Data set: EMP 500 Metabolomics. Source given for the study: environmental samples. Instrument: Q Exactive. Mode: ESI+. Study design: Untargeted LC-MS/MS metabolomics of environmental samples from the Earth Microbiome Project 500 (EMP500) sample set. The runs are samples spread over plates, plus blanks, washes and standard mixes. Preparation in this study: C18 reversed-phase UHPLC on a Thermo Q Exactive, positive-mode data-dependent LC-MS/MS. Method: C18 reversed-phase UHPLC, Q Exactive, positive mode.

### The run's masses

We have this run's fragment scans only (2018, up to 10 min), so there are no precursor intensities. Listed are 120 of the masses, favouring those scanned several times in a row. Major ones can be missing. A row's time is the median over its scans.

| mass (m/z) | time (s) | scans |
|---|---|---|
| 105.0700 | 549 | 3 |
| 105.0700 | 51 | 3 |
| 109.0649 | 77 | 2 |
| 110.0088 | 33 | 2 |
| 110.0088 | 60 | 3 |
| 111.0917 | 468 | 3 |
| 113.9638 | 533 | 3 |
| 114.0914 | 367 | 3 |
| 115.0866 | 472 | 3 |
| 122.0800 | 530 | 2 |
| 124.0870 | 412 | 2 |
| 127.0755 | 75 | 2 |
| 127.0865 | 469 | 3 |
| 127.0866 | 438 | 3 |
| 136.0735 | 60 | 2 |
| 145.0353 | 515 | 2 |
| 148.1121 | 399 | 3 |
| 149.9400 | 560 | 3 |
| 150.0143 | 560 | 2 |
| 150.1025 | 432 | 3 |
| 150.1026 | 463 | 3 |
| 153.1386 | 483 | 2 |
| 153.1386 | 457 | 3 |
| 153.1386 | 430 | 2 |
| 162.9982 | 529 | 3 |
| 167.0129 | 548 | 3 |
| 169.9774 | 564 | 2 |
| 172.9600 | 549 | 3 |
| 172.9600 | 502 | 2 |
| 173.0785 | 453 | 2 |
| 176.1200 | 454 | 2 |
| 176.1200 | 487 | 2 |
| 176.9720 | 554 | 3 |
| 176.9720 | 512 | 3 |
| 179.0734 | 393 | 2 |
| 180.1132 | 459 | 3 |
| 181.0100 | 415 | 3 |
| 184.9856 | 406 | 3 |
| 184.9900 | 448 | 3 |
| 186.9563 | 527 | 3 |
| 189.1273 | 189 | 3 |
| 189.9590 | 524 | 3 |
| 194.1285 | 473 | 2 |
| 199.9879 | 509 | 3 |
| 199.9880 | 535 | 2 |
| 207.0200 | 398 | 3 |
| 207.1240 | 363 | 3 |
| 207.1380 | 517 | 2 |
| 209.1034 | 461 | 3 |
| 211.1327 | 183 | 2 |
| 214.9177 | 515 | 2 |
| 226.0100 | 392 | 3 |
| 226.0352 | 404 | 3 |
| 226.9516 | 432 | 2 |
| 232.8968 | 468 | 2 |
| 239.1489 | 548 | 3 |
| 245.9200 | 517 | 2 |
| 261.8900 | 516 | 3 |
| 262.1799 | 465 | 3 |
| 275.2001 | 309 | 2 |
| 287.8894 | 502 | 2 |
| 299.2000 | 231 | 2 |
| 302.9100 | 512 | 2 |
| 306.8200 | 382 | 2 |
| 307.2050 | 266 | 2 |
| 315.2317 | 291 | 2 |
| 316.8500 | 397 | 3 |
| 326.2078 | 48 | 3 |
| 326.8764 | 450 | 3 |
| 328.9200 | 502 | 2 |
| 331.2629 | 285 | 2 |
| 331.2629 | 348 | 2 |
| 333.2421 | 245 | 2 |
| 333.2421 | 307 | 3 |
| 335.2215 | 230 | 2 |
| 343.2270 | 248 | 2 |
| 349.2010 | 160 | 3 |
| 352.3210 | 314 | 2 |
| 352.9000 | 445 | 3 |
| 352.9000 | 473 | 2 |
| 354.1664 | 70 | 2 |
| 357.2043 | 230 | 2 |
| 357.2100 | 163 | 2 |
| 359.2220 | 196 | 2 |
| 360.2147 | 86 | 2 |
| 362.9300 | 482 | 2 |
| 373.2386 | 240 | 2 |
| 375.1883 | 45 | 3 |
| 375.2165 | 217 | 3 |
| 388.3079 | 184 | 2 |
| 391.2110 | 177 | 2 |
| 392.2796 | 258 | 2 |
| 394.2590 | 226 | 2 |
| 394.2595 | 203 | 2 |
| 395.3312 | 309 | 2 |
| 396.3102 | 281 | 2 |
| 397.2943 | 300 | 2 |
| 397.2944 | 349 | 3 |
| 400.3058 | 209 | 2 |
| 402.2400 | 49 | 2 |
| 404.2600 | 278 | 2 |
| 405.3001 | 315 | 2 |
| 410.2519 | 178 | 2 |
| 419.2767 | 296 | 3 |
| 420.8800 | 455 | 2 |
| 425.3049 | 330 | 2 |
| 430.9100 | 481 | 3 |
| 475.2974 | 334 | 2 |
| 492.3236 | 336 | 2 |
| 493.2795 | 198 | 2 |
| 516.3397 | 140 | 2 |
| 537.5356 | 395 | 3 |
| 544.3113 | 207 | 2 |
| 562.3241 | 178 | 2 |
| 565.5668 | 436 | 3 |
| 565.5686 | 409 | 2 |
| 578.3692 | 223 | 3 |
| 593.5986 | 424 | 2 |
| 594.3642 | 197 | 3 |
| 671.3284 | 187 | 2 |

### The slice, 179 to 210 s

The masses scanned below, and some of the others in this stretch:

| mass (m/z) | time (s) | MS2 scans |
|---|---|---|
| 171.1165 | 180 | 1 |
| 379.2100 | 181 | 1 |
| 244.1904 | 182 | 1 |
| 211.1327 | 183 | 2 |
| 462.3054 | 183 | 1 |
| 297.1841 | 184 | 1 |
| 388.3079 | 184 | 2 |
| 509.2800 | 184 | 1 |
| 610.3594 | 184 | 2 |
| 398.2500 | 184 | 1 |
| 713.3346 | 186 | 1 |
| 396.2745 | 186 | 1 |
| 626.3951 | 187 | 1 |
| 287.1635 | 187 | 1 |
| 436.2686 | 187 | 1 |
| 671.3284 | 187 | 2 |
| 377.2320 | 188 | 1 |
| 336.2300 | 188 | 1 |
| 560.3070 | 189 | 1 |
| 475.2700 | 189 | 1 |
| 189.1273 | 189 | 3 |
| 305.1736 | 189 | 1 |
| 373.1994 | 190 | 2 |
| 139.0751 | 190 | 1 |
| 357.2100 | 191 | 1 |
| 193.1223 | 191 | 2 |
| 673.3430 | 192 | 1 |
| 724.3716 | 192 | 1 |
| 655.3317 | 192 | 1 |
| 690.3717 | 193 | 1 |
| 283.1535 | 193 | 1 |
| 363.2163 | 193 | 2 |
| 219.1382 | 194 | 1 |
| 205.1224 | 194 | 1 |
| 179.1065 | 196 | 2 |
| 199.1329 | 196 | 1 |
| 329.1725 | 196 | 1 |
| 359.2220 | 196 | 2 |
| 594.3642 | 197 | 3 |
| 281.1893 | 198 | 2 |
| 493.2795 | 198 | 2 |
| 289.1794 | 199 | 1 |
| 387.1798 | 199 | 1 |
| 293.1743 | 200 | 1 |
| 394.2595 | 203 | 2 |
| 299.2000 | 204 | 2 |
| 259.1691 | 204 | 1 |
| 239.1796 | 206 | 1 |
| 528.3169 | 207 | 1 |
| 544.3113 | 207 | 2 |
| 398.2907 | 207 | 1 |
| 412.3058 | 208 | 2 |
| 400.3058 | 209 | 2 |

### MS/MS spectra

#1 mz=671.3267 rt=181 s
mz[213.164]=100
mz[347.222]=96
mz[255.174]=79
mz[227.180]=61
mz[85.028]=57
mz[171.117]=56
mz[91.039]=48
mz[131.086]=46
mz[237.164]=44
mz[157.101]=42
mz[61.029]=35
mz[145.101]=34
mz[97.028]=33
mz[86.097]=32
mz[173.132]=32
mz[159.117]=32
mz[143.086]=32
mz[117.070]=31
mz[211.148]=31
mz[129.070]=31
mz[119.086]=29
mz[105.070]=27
Mass differences fit C12H20O10 to 347.222. Low-mass fragments fit 173.132 C13H17+, 171.117 C13H15+, 159.117 C12H15+, 157.101 C12H13+, 143.086 C11H11+, 129.070 C10H9+, 119.086 C9H11+, 117.070 C9H9+, 105.070 C8H9+, 91.039 C3H7O3+, 86.097 C5H12N+, 85.028 C4H5O2+, 61.029 C2H5O2+.

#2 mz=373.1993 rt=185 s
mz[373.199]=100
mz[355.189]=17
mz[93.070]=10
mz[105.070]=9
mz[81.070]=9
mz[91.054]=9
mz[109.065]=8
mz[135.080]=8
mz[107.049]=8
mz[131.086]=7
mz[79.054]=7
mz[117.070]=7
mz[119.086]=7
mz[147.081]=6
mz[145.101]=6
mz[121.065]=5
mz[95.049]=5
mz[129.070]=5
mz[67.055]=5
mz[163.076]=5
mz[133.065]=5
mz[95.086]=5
Mass differences fit H2O to 355.189. Low-mass fragments fit 129.070 C10H9+, 119.086 C9H11+, 117.070 C9H9+, 105.070 C8H9+, 95.086 C7H11+, 93.070 C7H9+, 91.054 C7H7+, 81.070 C6H9+, 79.054 C6H7+, 67.055 C5H7+.

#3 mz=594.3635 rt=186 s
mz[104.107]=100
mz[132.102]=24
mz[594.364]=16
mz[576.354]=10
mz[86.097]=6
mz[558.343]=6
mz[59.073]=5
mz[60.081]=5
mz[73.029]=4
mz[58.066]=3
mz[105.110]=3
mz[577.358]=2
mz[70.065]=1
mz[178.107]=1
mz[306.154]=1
Tentative formulas, best first: C32H52NO9+, score 0.84. If C32H52NO9+: fragments: 576.354 C32H50NO8+, 558.343 C32H48NO7+, 132.102 C6H14NO2+, 104.107 C5H14NO+, 86.097 C5H12N+, 73.029 C3H5O2+, 60.081 C3H10N+. Mass differences fit H2O to 576.354.

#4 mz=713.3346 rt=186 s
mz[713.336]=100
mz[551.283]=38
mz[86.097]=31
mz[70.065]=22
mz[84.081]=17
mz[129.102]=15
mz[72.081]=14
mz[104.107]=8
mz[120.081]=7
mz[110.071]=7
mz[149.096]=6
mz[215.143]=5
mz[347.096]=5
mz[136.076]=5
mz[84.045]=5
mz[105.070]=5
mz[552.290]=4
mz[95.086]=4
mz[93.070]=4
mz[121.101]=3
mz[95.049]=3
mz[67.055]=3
Mass differences fit C6H10O5 to 551.283. Low-mass fragments fit 149.096 C10H13O+, 136.076 C8H10NO+, 120.081 C8H10N+, 105.070 C8H9+, 104.107 C5H14NO+, 95.086 C7H11+, 93.070 C7H9+, 86.097 C5H12N+, 84.081 C5H10N+, 84.045 C4H6NO+, 72.081 C4H10N+, 70.065 C4H8N+, 67.055 C5H7+.

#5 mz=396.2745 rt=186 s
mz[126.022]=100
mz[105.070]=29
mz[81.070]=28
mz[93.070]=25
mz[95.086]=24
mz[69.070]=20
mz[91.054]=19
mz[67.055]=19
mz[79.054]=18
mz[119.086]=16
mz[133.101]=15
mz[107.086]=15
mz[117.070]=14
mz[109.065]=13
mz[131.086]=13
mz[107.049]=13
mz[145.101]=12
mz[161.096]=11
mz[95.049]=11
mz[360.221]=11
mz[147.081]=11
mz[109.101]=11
The ion is C22H38NO5+. (p = 0.99).
Fragment ions: 67.055: C5H7+; 69.070: C5H9+; 79.054: C6H7+; 81.070: C6H9+; 91.054: C7H7+; 93.070: C7H9+; 95.049: C6H7O+; 95.086: C7H11+; 105.070: C8H9+; 107.049: C7H7O+; 107.086: C8H11+; 109.065: C7H9O+; 109.101: C8H13+; 117.070: C9H9+; 119.086: C9H11+; 147.081: C10H11O+; 161.096: C11H13O+

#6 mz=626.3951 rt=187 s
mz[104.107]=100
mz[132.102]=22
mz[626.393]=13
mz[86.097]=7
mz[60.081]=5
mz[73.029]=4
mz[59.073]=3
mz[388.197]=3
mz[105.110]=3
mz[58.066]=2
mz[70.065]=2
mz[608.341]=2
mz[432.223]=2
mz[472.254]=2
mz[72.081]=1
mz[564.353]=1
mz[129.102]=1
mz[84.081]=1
Low-mass fragments fit 104.107 C5H14NO+, 86.097 C5H12N+.

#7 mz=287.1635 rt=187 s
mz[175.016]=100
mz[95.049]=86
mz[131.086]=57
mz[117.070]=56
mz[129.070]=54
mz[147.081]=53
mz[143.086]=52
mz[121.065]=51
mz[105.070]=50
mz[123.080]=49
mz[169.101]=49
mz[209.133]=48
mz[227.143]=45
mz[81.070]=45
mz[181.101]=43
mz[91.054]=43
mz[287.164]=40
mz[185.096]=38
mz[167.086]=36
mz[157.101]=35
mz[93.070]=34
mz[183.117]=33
The ion is C18H23O3+. (p = 0.97).
Fragment ions: 81.070: C6H9+; 91.054: C7H7+ loss of C11H16O3; 93.070: C7H9+ loss of C11H14O3; 95.049: C6H7O+ loss of C12H16O2; 105.070: C8H9+ loss of C10H14O3; 117.070: C9H9+ loss of C9H14O3; 121.065: C8H9O+ loss of C10H14O2; 123.080: C8H11O+ loss of C10H12O2; 129.070: C10H9+ loss of C8H14O3; 143.086: C11H11+ loss of C7H12O3; 147.081: C10H11O+ loss of C8H12O2; 157.101: C12H13+ loss of C6H10O3; 167.086: C13H11+ loss of C5H12O3; 169.101: C13H13+ loss of C5H10O3; 181.101: C14H13+ loss of C4H10O3; 183.117: C14H15+ loss of C4H8O3; 185.096: C13H13O+ loss of C5H10O2; 209.133: C16H17+ loss of C2H6O3; 227.143: C16H19O+ loss of C2H4O2; 287.164: C18H23O3+ precursor

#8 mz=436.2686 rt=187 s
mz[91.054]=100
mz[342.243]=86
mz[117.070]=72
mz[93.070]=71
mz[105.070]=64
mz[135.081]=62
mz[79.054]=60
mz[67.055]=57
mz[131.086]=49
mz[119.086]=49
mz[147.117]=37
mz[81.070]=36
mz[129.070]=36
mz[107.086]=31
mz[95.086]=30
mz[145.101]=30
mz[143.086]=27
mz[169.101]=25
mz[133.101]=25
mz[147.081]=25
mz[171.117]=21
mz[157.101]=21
Likely formula C24H37NO6 ([M+H]+, ion C24H38NO6+). (p = 0.72).
Fragment ions: 67.055: C5H7+; 79.054: C6H7+; 81.070: C6H9+; 91.054: C7H7+; 93.070: C7H9+; 95.086: C7H11+; 105.070: C8H9+; 107.086: C8H11+; 117.070: C9H9+; 119.086: C9H11+; 129.070: C10H9+; 135.081: C9H11O+; 143.086: C11H11+; 147.081: C10H11O+; 147.117: C11H15+; 157.101: C12H13+; 169.101: C13H13+; 171.117: C13H15+; 342.243: C22H32NO2+ loss of C2H6O4

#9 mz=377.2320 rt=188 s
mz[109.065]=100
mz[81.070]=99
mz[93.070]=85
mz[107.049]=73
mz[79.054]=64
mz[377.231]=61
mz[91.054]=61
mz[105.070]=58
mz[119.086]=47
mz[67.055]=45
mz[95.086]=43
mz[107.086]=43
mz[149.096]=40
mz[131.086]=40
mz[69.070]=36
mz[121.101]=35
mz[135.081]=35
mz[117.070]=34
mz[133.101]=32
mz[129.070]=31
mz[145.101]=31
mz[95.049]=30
Low-mass fragments fit 129.070 C10H9+, 119.086 C9H11+, 117.070 C9H9+, 107.086 C8H11+, 105.070 C8H9+, 95.086 C7H11+, 93.070 C7H9+, 91.054 C7H7+, 81.070 C6H9+, 79.054 C6H7+, 69.070 C5H9+, 67.055 C5H7+.

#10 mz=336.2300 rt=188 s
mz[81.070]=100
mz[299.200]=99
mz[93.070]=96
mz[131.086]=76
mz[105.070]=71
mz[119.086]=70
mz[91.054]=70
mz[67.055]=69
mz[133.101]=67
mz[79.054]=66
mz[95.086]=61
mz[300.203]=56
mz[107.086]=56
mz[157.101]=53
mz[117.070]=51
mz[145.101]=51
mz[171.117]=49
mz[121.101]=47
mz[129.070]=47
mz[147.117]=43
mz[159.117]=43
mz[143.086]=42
Ion formula probably C23H30NO+. This scan alone may not settle the call. (p = 0.55).
Fragment ions: 67.055: C5H7+; 79.054: C6H7+; 81.070: C6H9+; 91.054: C7H7+; 93.070: C7H9+; 95.086: C7H11+; 105.070: C8H9+; 107.086: C8H11+; 117.070: C9H9+; 119.086: C9H11+; 129.070: C10H9+; 143.086: C11H11+ loss of C12H19NO; 147.117: C11H15+ loss of C12H15NO; 157.101: C12H13+ loss of C11H17NO; 159.117: C12H15+ loss of C11H15NO; 171.117: C13H15+ loss of C10H15NO

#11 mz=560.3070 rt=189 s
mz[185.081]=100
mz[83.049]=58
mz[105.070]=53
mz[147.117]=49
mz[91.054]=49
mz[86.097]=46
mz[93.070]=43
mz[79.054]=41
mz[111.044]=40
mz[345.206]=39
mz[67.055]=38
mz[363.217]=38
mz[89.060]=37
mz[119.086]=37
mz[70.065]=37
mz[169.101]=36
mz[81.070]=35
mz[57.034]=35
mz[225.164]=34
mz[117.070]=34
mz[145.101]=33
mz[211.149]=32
The ion is C27H46NO11+. (p = 0.97).
Fragment ions: 57.034: C3H5O+; 67.055: C5H7+; 79.054: C6H7+; 81.070: C6H9+; 83.049: C5H7O+; 89.060: C4H9O2+; 91.054: C7H7+; 93.070: C7H9+; 105.070: C8H9+; 111.044: C6H7O2+; 117.070: C9H9+; 119.086: C9H11+; 147.117: C11H15+; 169.101: C13H13+; 185.081: C9H13O4+; 211.149: C16H19+; 225.164: C17H21+; 363.217: C21H31O5+ loss of C6H15NO6

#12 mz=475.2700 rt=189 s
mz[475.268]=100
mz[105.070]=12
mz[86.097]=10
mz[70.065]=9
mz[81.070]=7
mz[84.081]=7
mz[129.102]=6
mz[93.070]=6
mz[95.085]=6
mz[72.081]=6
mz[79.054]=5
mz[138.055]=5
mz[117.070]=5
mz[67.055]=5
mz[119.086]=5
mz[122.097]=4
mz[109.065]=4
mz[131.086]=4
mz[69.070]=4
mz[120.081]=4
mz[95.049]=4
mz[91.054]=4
Low-mass fragments fit 122.097 C8H12N+, 120.081 C8H10N+, 119.086 C9H11+, 117.070 C9H9+, 105.070 C8H9+, 95.085 C7H11+, 93.070 C7H9+, 91.054 C7H7+, 86.097 C5H12N+, 84.081 C5H10N+, 81.070 C6H9+, 79.054 C6H7+, 72.081 C4H10N+, 70.065 C4H8N+, 69.070 C5H9+, 67.055 C5H7+.

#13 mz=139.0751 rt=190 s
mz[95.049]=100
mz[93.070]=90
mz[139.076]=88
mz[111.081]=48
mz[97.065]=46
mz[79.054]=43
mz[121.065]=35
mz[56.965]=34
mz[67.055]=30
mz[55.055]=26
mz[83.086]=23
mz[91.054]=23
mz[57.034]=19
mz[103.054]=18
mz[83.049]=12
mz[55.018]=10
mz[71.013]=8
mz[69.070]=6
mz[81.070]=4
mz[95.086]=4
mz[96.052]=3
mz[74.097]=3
The ion is C8H11O2+. (p = 1.00).
Fragment ions: 55.018: C3H3O+ loss of C5H8O; 55.055: C4H7+ loss of C4H4O2; 57.034: C3H5O+ loss of C5H6O; 67.055: C5H7+ loss of C3H4O2; 69.070: C5H9+ loss of C3H2O2; 71.013: C3H3O2+ loss of C5H8; 79.054: C6H7+ loss of C2H4O2; 81.070: C6H9+ loss of C2H2O2; 83.049: C5H7O+ loss of C3H4O; 83.086: C6H11+ loss of C2O2; 91.054: C7H7+ loss of CH4O2; 93.070: C7H9+ loss of CH2O2; 95.049: C6H7O+ loss of C2H4O; 97.065: C6H9O+ loss of C2H2O; 103.054: C8H7+ loss of 2 H2O; 111.081: C7H11O+ loss of CO; 121.065: C8H9O+ loss of H2O; 139.076: C8H11O2+ precursor

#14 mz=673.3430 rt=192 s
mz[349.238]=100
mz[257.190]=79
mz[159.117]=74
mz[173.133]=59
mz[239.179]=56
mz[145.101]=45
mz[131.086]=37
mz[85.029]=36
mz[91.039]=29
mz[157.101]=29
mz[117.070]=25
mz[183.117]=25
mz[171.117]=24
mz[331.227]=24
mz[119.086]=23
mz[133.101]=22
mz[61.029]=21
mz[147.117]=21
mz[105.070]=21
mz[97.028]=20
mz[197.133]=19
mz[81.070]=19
The ion is C33H53O14+. (p = 0.99).
Fragment ions: 61.029: C2H5O2+; 81.070: C6H9+; 85.029: C4H5O2+; 91.039: C3H7O3+; 97.028: C5H5O2+; 105.070: C8H9+; 117.070: C9H9+; 119.086: C9H11+; 147.117: C11H15+; 157.101: C12H13+; 159.117: C12H15+; 171.117: C13H15+; 173.133: C13H17+; 183.117: C14H15+; 197.133: C15H17+; 239.179: C18H23+; 257.190: C18H25O+; 331.227: C21H31O3+; 349.238: C21H33O4+

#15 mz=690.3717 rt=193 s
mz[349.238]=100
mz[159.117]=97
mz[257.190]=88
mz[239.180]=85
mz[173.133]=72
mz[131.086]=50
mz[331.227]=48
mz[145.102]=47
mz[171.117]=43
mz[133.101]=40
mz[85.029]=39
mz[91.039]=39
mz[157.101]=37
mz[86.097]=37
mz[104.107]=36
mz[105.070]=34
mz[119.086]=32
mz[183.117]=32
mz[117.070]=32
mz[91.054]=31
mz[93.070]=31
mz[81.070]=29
The ion is C33H56NO14+. (p = 0.99). Likely class: Glycerolipids.
Fragment ions: 81.070: C6H9+; 85.029: C4H5O2+; 91.039: C3H7O3+; 91.054: C7H7+; 93.070: C7H9+; 105.070: C8H9+; 117.070: C9H9+; 119.086: C9H11+; 157.101: C12H13+; 159.117: C12H15+; 171.117: C13H15+; 173.133: C13H17+; 183.117: C14H15+; 239.180: C18H23+; 257.190: C18H25O+; 331.227: C21H31O3+; 349.238: C21H33O4+

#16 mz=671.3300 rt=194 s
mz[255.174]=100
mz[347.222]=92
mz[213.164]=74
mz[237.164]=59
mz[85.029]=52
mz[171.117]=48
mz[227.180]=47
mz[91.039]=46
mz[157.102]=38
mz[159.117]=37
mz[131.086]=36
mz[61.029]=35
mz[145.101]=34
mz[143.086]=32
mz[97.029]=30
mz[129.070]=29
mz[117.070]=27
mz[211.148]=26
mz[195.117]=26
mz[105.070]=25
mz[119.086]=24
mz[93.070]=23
Ion formula probably C33H51O14+.
Fragment ions: 61.029: C2H5O2+; 85.029: C4H5O2+; 91.039: C3H7O3+; 93.070: C7H9+; 97.029: C5H5O2+; 105.070: C8H9+; 117.070: C9H9+; 119.086: C9H11+; 129.070: C10H9+; 143.086: C11H11+; 157.102: C12H13+; 159.117: C12H15+; 171.117: C13H15+; 195.117: C15H15+; 211.148: C16H19+; 213.164: C16H21+; 227.180: C17H23+; 237.164: C18H21+; 255.174: C18H23O+; 347.222: C21H31O4+

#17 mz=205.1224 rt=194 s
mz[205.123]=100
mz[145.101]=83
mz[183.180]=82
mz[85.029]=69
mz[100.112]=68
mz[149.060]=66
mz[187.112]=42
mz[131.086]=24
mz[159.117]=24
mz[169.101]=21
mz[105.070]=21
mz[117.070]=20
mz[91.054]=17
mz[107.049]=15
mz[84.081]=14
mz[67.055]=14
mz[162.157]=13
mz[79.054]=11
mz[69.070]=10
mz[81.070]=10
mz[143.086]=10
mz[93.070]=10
Mass differences fit H2O to 187.112, 2 H2O to 169.101, CH2O2 to 159.117, C4H8 to 149.060. Low-mass fragments fit 159.117 C12H15+, 143.086 C11H11+, 117.070 C9H9+, 105.070 C8H9+, 100.112 C6H14N+, 93.070 C7H9+, 91.054 C7H7+, 85.029 C4H5O2+, 84.081 C5H10N+, 81.070 C6H9+, 79.054 C6H7+, 69.070 C5H9+, 67.055 C5H7+.

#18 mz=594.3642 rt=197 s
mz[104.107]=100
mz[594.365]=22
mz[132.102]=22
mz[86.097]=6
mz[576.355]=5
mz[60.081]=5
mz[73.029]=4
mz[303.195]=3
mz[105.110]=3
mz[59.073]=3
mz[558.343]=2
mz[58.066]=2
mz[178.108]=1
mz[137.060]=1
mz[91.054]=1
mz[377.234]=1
Tentative formulas, best first: C32H52NO9+, score 0.76. If C32H52NO9+: fragment formulas: 576.355 C32H50NO8+, 132.102 C6H14NO2+, 104.107 C5H14NO+, 86.097 C5H12N+, 73.029 C3H5O2+, 60.081 C3H10N+.

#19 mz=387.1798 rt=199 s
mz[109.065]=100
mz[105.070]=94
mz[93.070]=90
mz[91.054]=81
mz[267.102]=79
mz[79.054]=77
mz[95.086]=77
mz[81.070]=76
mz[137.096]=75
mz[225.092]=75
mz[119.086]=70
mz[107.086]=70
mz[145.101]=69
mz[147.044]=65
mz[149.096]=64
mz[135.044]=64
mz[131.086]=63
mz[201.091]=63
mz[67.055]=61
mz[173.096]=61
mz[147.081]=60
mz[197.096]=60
Likely formula C22H26O6 ([M+H]+, ion C22H27O6+). (p = 0.73).
Fragment ions: 67.055: C5H7+; 79.054: C6H7+; 81.070: C6H9+; 91.054: C7H7+; 93.070: C7H9+; 95.086: C7H11+; 105.070: C8H9+; 107.086: C8H11+; 109.065: C7H9O+; 119.086: C9H11+; 135.044: C8H7O2+; 137.096: C9H13O+; 147.044: C9H7O2+; 147.081: C10H11O+; 149.096: C10H13O+; 173.096: C12H13O+; 197.096: C14H13O+ loss of C8H14O5; 201.091: C13H13O2+ loss of C9H14O4; 225.092: C15H13O2+ loss of C7H14O4; 267.102: C17H15O3+ loss of C5H12O3

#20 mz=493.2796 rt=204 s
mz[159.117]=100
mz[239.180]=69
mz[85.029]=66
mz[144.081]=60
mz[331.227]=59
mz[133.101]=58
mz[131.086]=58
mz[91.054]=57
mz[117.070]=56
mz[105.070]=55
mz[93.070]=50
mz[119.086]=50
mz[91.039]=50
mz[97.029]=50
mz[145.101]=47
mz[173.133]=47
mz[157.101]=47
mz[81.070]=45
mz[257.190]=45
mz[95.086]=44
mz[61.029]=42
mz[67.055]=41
The ion is C27H41O8+. This scan alone may not settle the call. (p = 0.93).
Fragment ions: 61.029: C2H5O2+; 67.055: C5H7+; 81.070: C6H9+; 85.029: C4H5O2+; 91.039: C3H7O3+; 91.054: C7H7+; 93.070: C7H9+; 95.086: C7H11+; 97.029: C5H5O2+; 105.070: C8H9+; 117.070: C9H9+; 119.086: C9H11+; 157.101: C12H13+; 159.117: C12H15+; 173.133: C13H17+; 239.180: C18H23+; 257.190: C18H25O+; 331.227: C21H31O3+ loss of C6H10O5

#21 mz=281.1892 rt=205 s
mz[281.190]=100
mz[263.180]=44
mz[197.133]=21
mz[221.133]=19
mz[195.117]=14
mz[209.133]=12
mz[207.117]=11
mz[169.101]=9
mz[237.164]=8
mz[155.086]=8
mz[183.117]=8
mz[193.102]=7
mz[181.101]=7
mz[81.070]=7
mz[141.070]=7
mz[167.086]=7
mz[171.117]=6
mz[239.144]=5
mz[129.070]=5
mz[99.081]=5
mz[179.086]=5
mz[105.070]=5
The ion is C20H25O+. (p = 0.99).
Fragment ions: 81.070: C6H9+; 99.081: C6H11O+ loss of C14H14; 105.070: C8H9+ loss of C12H16O; 129.070: C10H9+ loss of C10H16O; 141.070: C11H9+ loss of C9H16O; 155.086: C12H11+ loss of C8H14O; 167.086: C13H11+ loss of C7H14O; 169.101: C13H13+ loss of C7H12O; 171.117: C13H15+ loss of C7H10O; 179.086: C14H11+ loss of C6H14O; 181.101: C14H13+ loss of C6H12O; 183.117: C14H15+ loss of C6H10O; 193.102: C15H13+ loss of C5H12O; 195.117: C15H15+ loss of C5H10O; 197.133: C15H17+ loss of C5H8O; 207.117: C16H15+ loss of C4H10O; 209.133: C16H17+ loss of C4H8O; 221.133: C17H17+ loss of C3H8O; 237.164: C18H21+ loss of C2H4O; 239.144: C17H19O+ loss of C3H6; 263.180: C20H23+ loss of H2O; 281.190: C20H25O+ precursor

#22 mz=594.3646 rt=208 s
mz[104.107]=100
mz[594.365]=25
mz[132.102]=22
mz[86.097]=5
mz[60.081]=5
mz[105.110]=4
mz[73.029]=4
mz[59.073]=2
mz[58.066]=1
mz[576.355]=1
Tentative formulas, best first: C32H52NO9+, score 0.69. If C32H52NO9+: fragment formulas: 132.102 C6H14NO2+, 104.107 C5H14NO+, 86.097 C5H12N+, 73.029 C3H5O2+, 60.081 C3H10N+.

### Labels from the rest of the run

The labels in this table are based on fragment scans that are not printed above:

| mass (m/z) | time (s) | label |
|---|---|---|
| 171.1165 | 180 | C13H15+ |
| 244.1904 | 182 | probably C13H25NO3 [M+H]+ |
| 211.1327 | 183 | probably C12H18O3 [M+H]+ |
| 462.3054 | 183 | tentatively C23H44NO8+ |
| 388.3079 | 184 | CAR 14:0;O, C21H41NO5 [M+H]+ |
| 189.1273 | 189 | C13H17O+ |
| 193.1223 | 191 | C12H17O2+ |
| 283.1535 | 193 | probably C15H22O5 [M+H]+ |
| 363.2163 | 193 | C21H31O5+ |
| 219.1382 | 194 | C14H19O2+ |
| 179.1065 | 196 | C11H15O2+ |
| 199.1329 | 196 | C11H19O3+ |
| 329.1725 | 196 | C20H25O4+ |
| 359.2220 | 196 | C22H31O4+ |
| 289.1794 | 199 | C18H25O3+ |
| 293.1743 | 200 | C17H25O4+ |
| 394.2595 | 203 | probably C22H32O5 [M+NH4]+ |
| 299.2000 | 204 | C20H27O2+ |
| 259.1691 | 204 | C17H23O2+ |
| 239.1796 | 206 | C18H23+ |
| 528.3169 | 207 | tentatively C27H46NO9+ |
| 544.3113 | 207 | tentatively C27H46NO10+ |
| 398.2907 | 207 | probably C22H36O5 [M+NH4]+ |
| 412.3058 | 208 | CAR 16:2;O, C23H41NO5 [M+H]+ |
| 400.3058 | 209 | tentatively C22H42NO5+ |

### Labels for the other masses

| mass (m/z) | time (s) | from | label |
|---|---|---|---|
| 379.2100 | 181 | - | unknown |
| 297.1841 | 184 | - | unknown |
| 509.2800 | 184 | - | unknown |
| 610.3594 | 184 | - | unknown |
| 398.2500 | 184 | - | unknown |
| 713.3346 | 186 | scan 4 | unknown |
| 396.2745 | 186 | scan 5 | C22H38NO5+ |
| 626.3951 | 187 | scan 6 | unknown |
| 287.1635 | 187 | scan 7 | C18H23O3+ |
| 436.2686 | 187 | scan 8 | probably C24H37NO6 [M+H]+ |
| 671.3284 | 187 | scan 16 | tentatively C33H51O14+ |
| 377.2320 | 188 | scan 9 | unknown |
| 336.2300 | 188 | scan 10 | tentatively C23H30NO+ |
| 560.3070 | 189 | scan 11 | C27H46NO11+ |
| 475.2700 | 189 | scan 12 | unknown |
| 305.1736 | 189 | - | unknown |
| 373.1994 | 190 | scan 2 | unknown |
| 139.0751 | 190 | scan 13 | C8H11O2+ |
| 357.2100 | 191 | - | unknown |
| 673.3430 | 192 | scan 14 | C33H53O14+ |
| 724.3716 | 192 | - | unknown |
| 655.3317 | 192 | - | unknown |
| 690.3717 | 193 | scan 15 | C33H56NO14+ |
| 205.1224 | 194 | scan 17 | unknown |
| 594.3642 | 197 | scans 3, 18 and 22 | unknown |
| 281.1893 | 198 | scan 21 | C20H25O+ |
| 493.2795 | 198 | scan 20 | probably C27H41O8+ |
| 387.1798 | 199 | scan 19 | probably C22H26O6 [M+H]+ |